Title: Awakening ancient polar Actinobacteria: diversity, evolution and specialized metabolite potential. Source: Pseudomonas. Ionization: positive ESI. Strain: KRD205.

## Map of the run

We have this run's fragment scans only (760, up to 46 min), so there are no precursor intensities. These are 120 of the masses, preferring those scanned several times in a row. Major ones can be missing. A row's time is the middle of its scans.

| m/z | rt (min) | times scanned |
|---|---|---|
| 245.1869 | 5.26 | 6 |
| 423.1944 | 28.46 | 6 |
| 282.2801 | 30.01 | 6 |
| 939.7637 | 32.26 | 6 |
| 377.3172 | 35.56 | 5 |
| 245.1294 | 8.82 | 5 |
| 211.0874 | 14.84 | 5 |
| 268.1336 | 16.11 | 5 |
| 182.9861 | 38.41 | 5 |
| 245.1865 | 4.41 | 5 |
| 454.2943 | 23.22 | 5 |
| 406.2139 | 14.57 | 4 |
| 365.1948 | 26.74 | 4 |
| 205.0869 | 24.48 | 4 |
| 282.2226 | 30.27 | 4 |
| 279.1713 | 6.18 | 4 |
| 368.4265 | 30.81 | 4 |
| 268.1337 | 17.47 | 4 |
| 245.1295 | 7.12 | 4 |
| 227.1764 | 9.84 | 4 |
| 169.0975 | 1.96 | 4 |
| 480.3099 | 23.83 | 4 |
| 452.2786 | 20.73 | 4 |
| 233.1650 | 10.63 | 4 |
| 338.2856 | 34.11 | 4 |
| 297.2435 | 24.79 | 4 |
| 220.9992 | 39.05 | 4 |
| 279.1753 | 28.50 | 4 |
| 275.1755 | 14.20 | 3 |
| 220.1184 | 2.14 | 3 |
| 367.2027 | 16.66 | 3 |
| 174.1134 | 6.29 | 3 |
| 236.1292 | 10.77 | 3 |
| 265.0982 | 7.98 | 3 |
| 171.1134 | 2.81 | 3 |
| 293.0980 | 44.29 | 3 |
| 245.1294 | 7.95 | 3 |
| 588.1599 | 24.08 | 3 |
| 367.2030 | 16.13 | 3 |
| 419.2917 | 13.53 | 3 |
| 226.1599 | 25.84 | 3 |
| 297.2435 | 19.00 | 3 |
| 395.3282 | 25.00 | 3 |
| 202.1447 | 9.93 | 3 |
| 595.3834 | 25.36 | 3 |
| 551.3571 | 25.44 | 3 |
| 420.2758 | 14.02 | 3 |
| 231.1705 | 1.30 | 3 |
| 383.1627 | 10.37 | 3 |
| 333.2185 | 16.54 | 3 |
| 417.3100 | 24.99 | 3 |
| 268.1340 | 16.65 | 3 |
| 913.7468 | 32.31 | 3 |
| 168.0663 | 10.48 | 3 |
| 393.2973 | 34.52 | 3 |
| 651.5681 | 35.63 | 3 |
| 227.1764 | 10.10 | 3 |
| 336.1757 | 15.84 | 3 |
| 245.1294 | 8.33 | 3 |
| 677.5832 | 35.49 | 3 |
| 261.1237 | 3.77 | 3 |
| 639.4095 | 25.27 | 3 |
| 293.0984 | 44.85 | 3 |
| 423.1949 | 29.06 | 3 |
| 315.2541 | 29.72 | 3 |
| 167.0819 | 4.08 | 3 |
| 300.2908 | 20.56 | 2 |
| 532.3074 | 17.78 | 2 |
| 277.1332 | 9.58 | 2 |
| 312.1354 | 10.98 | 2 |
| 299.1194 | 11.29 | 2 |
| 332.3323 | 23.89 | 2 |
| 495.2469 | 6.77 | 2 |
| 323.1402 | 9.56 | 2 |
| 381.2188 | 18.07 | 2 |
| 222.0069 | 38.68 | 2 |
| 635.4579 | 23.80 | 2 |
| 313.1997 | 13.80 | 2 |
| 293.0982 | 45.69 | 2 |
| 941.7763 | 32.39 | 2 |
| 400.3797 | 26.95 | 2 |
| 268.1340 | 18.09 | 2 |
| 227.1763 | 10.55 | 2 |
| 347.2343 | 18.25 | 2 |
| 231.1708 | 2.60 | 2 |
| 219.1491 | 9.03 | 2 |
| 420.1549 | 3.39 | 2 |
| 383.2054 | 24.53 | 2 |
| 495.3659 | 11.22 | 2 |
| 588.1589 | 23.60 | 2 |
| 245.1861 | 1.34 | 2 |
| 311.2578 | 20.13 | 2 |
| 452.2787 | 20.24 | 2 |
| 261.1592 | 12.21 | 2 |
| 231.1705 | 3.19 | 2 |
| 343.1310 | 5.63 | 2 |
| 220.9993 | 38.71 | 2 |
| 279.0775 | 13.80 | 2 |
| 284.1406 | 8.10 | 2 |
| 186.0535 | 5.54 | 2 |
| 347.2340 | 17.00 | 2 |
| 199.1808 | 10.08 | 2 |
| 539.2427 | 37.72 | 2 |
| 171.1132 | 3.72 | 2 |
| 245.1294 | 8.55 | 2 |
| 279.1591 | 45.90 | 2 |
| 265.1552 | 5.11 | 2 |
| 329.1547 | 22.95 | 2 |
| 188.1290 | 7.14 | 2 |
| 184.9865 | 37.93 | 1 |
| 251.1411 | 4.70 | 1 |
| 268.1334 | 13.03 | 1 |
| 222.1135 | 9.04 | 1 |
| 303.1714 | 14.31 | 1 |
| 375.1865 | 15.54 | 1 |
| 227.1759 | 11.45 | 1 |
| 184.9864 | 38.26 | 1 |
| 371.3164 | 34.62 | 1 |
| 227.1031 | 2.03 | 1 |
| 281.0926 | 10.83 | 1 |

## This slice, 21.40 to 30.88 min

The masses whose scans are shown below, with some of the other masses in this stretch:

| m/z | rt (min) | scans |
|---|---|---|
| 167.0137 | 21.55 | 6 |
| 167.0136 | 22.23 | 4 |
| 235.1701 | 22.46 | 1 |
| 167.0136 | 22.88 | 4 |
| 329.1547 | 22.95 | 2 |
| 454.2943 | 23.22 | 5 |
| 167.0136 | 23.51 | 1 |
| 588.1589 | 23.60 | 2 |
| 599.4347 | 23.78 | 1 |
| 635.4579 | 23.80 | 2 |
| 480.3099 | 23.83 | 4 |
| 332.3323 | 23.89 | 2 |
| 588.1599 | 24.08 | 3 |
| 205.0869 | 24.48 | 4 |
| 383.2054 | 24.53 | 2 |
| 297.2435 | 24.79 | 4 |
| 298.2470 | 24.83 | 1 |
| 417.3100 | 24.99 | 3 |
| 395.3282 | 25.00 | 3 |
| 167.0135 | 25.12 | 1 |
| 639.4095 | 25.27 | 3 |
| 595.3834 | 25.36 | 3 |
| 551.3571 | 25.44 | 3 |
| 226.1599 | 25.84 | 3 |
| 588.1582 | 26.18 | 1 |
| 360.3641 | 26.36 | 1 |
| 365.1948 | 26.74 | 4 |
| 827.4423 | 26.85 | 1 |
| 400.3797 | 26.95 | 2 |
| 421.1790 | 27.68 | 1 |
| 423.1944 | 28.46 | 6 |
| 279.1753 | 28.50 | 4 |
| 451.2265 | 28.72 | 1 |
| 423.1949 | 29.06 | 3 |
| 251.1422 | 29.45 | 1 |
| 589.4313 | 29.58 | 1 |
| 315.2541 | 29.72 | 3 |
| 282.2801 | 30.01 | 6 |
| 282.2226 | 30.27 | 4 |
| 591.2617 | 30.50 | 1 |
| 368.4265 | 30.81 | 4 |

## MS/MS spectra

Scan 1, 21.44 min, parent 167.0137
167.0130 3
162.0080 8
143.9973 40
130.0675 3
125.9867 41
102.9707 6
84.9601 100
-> Likely inorganic or metal-containing ion.

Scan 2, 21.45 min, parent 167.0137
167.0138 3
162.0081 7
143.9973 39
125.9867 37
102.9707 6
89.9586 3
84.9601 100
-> Likely inorganic or metal-containing ion.

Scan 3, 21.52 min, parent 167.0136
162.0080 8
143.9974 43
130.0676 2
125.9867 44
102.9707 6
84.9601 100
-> Likely inorganic or metal-containing ion.

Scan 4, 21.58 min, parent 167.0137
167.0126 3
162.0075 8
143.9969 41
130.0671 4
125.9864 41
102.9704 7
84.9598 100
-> Likely inorganic or metal-containing ion.

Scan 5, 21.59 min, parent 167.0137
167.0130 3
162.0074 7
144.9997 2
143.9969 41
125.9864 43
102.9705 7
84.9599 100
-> Likely inorganic or metal-containing ion.

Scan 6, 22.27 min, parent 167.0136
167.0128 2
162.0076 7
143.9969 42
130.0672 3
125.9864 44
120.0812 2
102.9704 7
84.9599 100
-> Likely inorganic or metal-containing ion.

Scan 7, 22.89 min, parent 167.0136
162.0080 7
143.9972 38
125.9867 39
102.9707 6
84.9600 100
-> Likely inorganic or metal-containing ion.

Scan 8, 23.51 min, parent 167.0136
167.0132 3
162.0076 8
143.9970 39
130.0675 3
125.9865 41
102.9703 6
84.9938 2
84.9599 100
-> Likely inorganic or metal-containing ion.

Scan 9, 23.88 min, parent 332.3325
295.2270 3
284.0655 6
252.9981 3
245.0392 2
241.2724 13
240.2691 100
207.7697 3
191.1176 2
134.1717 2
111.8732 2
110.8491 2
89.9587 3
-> Likely Benzyl-dimethyl-tetradecylammonium, CCCCCCCCCCCCCC[N+](C)(C)Cc1ccccc1 or a close isomer (C23H42N, [M]+). This scan alone may not settle the call.
Peak formulas, by exact mass:
  240.2691 = C16H34N+

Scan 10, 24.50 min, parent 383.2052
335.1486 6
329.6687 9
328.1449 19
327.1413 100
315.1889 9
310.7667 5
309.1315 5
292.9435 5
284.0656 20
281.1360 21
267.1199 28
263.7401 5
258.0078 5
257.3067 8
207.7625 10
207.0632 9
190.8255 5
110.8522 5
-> [M+Na]+ of C18H32O7; best candidate, uncertain: Tributyl citrate, CCCCOC(=O)CC(O)(CC(=O)OCCCC)C(=O)OCCCC.
Peak formulas, by exact mass:
  207.0632 = C9H12NaO4+
  267.1199 = C12H20NaO5+
  281.1360 = C13H22NaO5+
  309.1315 = C14H22NaO6+
  327.1413 = C14H24NaO7+
Possible structures for C18H32O7 [M+Na]+ (probability):
  61% Tributyl citrate, CCCCOC(=O)CC(O)(CC(=O)OCCCC)C(=O)OCCCC
  9% C#CCOCCOCCOCCOCCOCCC(=O)OC(C)(C)C
  4% tris(2-methylpropyl) 2-hydroxypropane-1,2,3-tricarboxylate, CC(C)COC(=O)CC(O)(CC(=O)OCC(C)C)C(=O)OCC(C)C
  26% not listed

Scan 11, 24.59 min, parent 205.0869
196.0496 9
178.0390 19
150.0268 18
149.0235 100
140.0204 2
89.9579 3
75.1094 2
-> Composition C12H13O3+; not identified further. This scan alone may not settle the call.
Peak formulas, by exact mass:
  149.0235 = C8H5O3+

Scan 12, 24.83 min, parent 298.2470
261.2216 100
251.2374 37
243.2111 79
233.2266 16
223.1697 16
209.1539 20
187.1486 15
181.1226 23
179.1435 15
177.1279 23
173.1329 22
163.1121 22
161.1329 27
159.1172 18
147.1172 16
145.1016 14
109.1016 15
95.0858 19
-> Ion formula probably C18H33O3+. What was isolated is the M+1 isotope of that ion.

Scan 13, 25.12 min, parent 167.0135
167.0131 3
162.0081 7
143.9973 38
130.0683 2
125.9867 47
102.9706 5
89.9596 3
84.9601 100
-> Likely inorganic or metal-containing ion.

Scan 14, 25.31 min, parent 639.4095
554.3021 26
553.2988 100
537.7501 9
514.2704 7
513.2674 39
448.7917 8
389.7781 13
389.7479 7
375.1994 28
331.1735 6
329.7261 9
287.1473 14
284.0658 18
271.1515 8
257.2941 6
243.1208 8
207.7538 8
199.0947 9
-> Ion formula probably C33H60NaO10+.
Peak formulas, by exact mass:
  199.0947 = C8H16NaO4+
  243.1208 = C10H20NaO5+
  271.1515 = C12H24NaO5+
  287.1473 = C12H24NaO6+
  331.1735 = C14H28NaO7+
  375.1994 = C16H32NaO8+
  513.2674 = C24H42NaO10+
  553.2988 = C27H46NaO10+

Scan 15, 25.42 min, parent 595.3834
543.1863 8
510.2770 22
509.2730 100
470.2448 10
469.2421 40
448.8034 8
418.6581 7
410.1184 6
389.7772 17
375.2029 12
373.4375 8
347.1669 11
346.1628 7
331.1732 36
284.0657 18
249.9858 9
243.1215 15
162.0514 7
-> Ion formula probably C31H56NaO9+.
Peak formulas, by exact mass:
  243.1215 = C10H20NaO5+
  331.1732 = C14H28NaO7+
  347.1669 = C14H28NaO8+
  375.2029 = C18H31O8+
  469.2421 = C22H38NaO9+
  509.2730 = C25H42NaO9+
Possible structures for C31H56O9 [M+Na]+ (probability):
  5% CCCCCCC(C)(C)c1ccc(OCCOCCOCCOCCOCCOCCOCCOCCO)cc1
  5% CCC(C)(C)CC(C)(C)c1ccc(OCCOCCOCCOCCOCCOCCOCCOCCO)cc1 (in silico)
  90% not listed

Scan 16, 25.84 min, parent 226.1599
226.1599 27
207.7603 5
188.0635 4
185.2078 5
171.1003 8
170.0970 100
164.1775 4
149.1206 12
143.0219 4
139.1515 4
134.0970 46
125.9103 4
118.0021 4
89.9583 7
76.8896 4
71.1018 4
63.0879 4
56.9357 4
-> Composition C16H20N+; not identified further. This scan alone may not settle the call.
Peak formulas, by exact mass:
  134.0970 = C9H12N+
  149.1206 = C10H15N+•
  170.0970 = C12H12N+
  226.1599 = precursor

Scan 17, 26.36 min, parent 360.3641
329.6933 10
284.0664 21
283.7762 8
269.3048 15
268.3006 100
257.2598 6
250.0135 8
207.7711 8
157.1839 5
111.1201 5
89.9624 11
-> [M]+ of C25H46N; a weak lead is Cetalkonium, CCCCCCCCCCCCCCCC[N+](C)(C)Cc1ccccc1 or something close to it. Likely class: Benzene and substituted derivatives.
Peak formulas, by exact mass:
  268.3006 = C18H38N+

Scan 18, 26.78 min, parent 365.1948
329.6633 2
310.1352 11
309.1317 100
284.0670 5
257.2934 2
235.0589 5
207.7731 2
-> C18H30NaO6+; most likely C18H30O6 as [M+Na]+. No structure assigned. This scan alone may not settle the call.
Peak formulas, by exact mass:
  235.0589 = C10H12NaO5+
  309.1317 = C14H22NaO6+
Possible structures for C18H30O6 [M+Na]+ (probability):
  24% tributyl (Z)-prop-1-ene-1,2,3-tricarboxylate, CCCCOC(=O)C=C(CC(=O)OCCCC)C(=O)OCCCC
  12% tris(2-methylpropyl) (E)-prop-1-ene-1,2,3-tricarboxylate, CC(C)COC(=O)C=C(CC(=O)OCC(C)C)C(=O)OCC(C)C
  64% not listed

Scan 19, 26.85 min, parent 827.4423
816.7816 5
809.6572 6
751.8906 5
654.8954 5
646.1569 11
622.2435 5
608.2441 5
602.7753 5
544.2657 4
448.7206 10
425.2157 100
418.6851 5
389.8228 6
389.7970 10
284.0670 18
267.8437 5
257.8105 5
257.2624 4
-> Ion formula probably C40H68NaO16+.
Peak formulas, by exact mass:
  425.2157 = C20H34NaO8+

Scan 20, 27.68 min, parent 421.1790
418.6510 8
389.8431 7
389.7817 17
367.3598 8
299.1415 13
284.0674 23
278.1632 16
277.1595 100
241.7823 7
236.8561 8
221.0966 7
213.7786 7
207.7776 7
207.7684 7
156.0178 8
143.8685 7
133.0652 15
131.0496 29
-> Tentative formulas, best first: C22H30O6P+, score 0.40.

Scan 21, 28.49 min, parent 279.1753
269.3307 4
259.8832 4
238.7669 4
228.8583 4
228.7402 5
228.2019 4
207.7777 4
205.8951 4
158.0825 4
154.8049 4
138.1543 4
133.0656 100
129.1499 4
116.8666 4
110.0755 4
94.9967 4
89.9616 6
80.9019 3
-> Ion formula probably C20H23O+. This scan alone may not settle the call.
Peak formulas, by exact mass:
  133.0656 = C9H9O+

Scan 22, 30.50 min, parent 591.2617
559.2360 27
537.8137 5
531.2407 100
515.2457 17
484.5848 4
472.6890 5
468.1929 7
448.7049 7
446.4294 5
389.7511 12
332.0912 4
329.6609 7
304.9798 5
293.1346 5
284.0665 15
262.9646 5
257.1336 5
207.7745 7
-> Ion formula probably C35H35N4O5+.
Peak formulas, by exact mass:
  257.1336 = C20H17+
  284.0665 = C14H10N3O4+
  468.1929 = C28H26N3O4+
  515.2457 = C33H31N4O2+
  531.2407 = C33H31N4O3+
  559.2360 = C34H31N4O4+

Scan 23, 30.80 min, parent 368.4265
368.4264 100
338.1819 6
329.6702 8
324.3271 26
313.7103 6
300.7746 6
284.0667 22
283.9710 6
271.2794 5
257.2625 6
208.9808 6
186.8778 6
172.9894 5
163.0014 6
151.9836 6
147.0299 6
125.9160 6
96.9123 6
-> Ion formula probably C25H54N+. This scan alone may not settle the call.

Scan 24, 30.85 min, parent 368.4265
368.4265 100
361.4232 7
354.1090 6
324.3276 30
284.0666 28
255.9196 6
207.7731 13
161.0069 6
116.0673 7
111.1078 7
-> Ion formula probably C25H54N+.

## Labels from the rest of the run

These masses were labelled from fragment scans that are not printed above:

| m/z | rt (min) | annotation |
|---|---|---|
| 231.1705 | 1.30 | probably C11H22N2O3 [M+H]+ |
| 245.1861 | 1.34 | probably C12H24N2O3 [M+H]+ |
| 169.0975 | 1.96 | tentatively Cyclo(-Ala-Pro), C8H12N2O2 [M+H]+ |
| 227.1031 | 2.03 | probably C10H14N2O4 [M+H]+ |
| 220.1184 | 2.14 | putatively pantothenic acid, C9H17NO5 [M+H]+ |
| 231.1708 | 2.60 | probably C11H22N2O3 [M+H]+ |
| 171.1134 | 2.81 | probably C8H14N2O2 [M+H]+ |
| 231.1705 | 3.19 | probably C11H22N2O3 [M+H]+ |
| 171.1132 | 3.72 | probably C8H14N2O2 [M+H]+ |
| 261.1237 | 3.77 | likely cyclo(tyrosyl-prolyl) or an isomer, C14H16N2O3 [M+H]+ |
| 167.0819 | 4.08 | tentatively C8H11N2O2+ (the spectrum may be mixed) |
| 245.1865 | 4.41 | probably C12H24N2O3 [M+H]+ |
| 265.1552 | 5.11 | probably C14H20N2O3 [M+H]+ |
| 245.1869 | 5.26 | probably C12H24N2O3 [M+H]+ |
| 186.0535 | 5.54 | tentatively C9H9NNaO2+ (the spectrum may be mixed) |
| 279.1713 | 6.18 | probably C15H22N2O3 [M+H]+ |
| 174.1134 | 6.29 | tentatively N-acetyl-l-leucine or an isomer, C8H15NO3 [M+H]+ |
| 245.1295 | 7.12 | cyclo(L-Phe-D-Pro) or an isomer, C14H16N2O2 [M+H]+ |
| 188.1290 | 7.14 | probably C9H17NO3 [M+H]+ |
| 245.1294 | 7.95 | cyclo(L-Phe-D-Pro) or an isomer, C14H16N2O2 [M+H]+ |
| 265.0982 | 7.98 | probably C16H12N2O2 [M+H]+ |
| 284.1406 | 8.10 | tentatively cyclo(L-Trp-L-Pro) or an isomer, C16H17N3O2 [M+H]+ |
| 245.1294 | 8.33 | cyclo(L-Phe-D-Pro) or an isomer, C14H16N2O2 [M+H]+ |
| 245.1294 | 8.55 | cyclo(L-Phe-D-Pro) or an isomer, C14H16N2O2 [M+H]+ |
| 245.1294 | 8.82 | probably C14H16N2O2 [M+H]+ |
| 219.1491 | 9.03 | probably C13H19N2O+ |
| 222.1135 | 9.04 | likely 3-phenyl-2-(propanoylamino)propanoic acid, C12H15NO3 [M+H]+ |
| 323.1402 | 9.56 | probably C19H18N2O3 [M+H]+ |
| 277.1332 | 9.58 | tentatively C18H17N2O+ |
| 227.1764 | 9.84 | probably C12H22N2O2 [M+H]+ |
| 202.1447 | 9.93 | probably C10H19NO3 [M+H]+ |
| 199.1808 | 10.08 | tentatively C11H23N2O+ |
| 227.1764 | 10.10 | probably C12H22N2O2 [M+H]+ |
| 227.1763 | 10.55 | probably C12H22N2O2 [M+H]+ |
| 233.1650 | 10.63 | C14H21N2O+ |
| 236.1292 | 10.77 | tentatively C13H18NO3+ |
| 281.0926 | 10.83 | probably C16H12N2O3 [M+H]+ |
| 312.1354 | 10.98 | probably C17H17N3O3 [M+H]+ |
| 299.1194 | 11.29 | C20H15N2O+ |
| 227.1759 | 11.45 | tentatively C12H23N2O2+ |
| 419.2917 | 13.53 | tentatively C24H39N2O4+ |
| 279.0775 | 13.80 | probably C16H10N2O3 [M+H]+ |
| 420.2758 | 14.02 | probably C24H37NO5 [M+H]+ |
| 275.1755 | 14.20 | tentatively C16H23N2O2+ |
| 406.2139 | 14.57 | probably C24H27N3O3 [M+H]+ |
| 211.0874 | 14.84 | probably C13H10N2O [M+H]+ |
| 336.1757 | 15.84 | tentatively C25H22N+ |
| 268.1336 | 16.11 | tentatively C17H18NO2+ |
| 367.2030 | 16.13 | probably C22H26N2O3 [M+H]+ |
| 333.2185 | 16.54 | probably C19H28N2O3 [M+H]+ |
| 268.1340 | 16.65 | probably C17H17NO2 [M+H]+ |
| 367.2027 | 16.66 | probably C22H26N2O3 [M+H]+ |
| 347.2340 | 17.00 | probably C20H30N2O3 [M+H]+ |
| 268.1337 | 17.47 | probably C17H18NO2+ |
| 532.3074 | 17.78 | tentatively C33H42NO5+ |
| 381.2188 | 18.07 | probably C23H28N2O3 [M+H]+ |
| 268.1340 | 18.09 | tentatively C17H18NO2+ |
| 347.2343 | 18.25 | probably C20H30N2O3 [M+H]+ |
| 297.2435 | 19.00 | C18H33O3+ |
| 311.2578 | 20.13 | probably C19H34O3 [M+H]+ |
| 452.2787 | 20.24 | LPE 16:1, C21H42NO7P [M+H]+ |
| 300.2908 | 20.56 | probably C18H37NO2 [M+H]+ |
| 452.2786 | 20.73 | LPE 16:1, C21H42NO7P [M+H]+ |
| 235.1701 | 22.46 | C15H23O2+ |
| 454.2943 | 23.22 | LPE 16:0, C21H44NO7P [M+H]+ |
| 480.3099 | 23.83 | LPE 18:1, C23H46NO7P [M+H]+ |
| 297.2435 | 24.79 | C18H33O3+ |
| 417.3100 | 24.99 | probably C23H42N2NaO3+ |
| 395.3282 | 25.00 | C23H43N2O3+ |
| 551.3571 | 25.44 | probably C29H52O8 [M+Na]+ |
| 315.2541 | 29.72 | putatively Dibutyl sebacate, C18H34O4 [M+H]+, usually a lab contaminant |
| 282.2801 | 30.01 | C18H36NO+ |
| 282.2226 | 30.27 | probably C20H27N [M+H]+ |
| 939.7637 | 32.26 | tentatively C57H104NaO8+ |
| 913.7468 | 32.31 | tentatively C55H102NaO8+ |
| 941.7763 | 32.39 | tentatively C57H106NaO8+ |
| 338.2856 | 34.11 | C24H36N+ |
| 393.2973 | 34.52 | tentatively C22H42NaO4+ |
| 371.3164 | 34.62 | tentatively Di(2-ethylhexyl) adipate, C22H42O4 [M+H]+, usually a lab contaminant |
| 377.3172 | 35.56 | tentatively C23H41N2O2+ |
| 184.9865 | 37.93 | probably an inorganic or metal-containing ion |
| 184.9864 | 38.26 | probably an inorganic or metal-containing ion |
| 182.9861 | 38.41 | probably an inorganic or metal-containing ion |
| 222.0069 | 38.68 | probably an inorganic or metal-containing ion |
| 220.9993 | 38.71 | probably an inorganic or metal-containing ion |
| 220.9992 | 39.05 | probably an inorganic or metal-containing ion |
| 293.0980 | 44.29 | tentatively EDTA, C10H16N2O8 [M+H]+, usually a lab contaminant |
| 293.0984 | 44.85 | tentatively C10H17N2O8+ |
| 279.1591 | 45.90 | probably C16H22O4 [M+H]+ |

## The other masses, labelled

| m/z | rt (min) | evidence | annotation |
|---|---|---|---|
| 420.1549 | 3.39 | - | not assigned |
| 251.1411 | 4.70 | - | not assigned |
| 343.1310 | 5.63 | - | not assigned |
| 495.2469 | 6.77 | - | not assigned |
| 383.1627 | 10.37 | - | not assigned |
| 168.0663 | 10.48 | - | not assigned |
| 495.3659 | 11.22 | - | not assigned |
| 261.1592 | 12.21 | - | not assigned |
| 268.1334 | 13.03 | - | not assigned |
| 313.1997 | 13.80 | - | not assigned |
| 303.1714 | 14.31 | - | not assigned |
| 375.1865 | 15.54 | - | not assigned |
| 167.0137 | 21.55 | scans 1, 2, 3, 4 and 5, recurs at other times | probably an inorganic or metal-containing ion (perhaps background, or a peak's tail) |
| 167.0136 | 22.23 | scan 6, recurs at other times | probably an inorganic or metal-containing ion (perhaps background, or a peak's tail) |
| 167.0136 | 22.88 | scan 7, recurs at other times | probably an inorganic or metal-containing ion (perhaps background, or a peak's tail) |
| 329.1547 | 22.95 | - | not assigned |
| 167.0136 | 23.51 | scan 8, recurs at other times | probably an inorganic or metal-containing ion (perhaps background, or a peak's tail) |
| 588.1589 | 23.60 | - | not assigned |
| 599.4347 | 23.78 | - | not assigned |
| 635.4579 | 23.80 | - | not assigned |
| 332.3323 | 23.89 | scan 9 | likely Benzyl-dimethyl-tetradecylammonium or an isomer, C23H42N [M]+, usually a lab contaminant |
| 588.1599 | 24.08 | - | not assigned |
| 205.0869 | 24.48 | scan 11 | probably C12H13O3+ |
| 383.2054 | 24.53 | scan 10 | tentatively Tributyl citrate, C18H32O7 [M+Na]+, usually a lab contaminant |
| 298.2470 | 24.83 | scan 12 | perhaps an isotope peak of C18H33O3+ |
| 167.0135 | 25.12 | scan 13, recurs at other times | probably an inorganic or metal-containing ion (perhaps background, or a peak's tail) |
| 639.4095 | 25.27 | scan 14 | tentatively C33H60NaO10+ |
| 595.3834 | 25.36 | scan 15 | tentatively C31H56NaO9+ |
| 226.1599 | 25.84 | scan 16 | probably C16H20N+ |
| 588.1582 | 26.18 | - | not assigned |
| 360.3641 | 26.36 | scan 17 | tentatively Cetalkonium or an isomer, C25H46N [M]+, usually a lab contaminant |
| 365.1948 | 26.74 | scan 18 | probably C18H30O6 [M+Na]+ |
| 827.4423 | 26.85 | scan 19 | tentatively C40H68NaO16+ |
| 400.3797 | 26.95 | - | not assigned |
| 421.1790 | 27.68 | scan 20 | not assigned |
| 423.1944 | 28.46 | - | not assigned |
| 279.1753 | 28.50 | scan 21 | tentatively C20H23O+ |
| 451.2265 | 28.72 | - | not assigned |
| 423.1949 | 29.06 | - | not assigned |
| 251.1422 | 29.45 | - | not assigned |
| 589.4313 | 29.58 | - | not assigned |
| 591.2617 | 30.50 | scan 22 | tentatively C35H35N4O5+ |
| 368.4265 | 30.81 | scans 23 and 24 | tentatively C25H54N+ |
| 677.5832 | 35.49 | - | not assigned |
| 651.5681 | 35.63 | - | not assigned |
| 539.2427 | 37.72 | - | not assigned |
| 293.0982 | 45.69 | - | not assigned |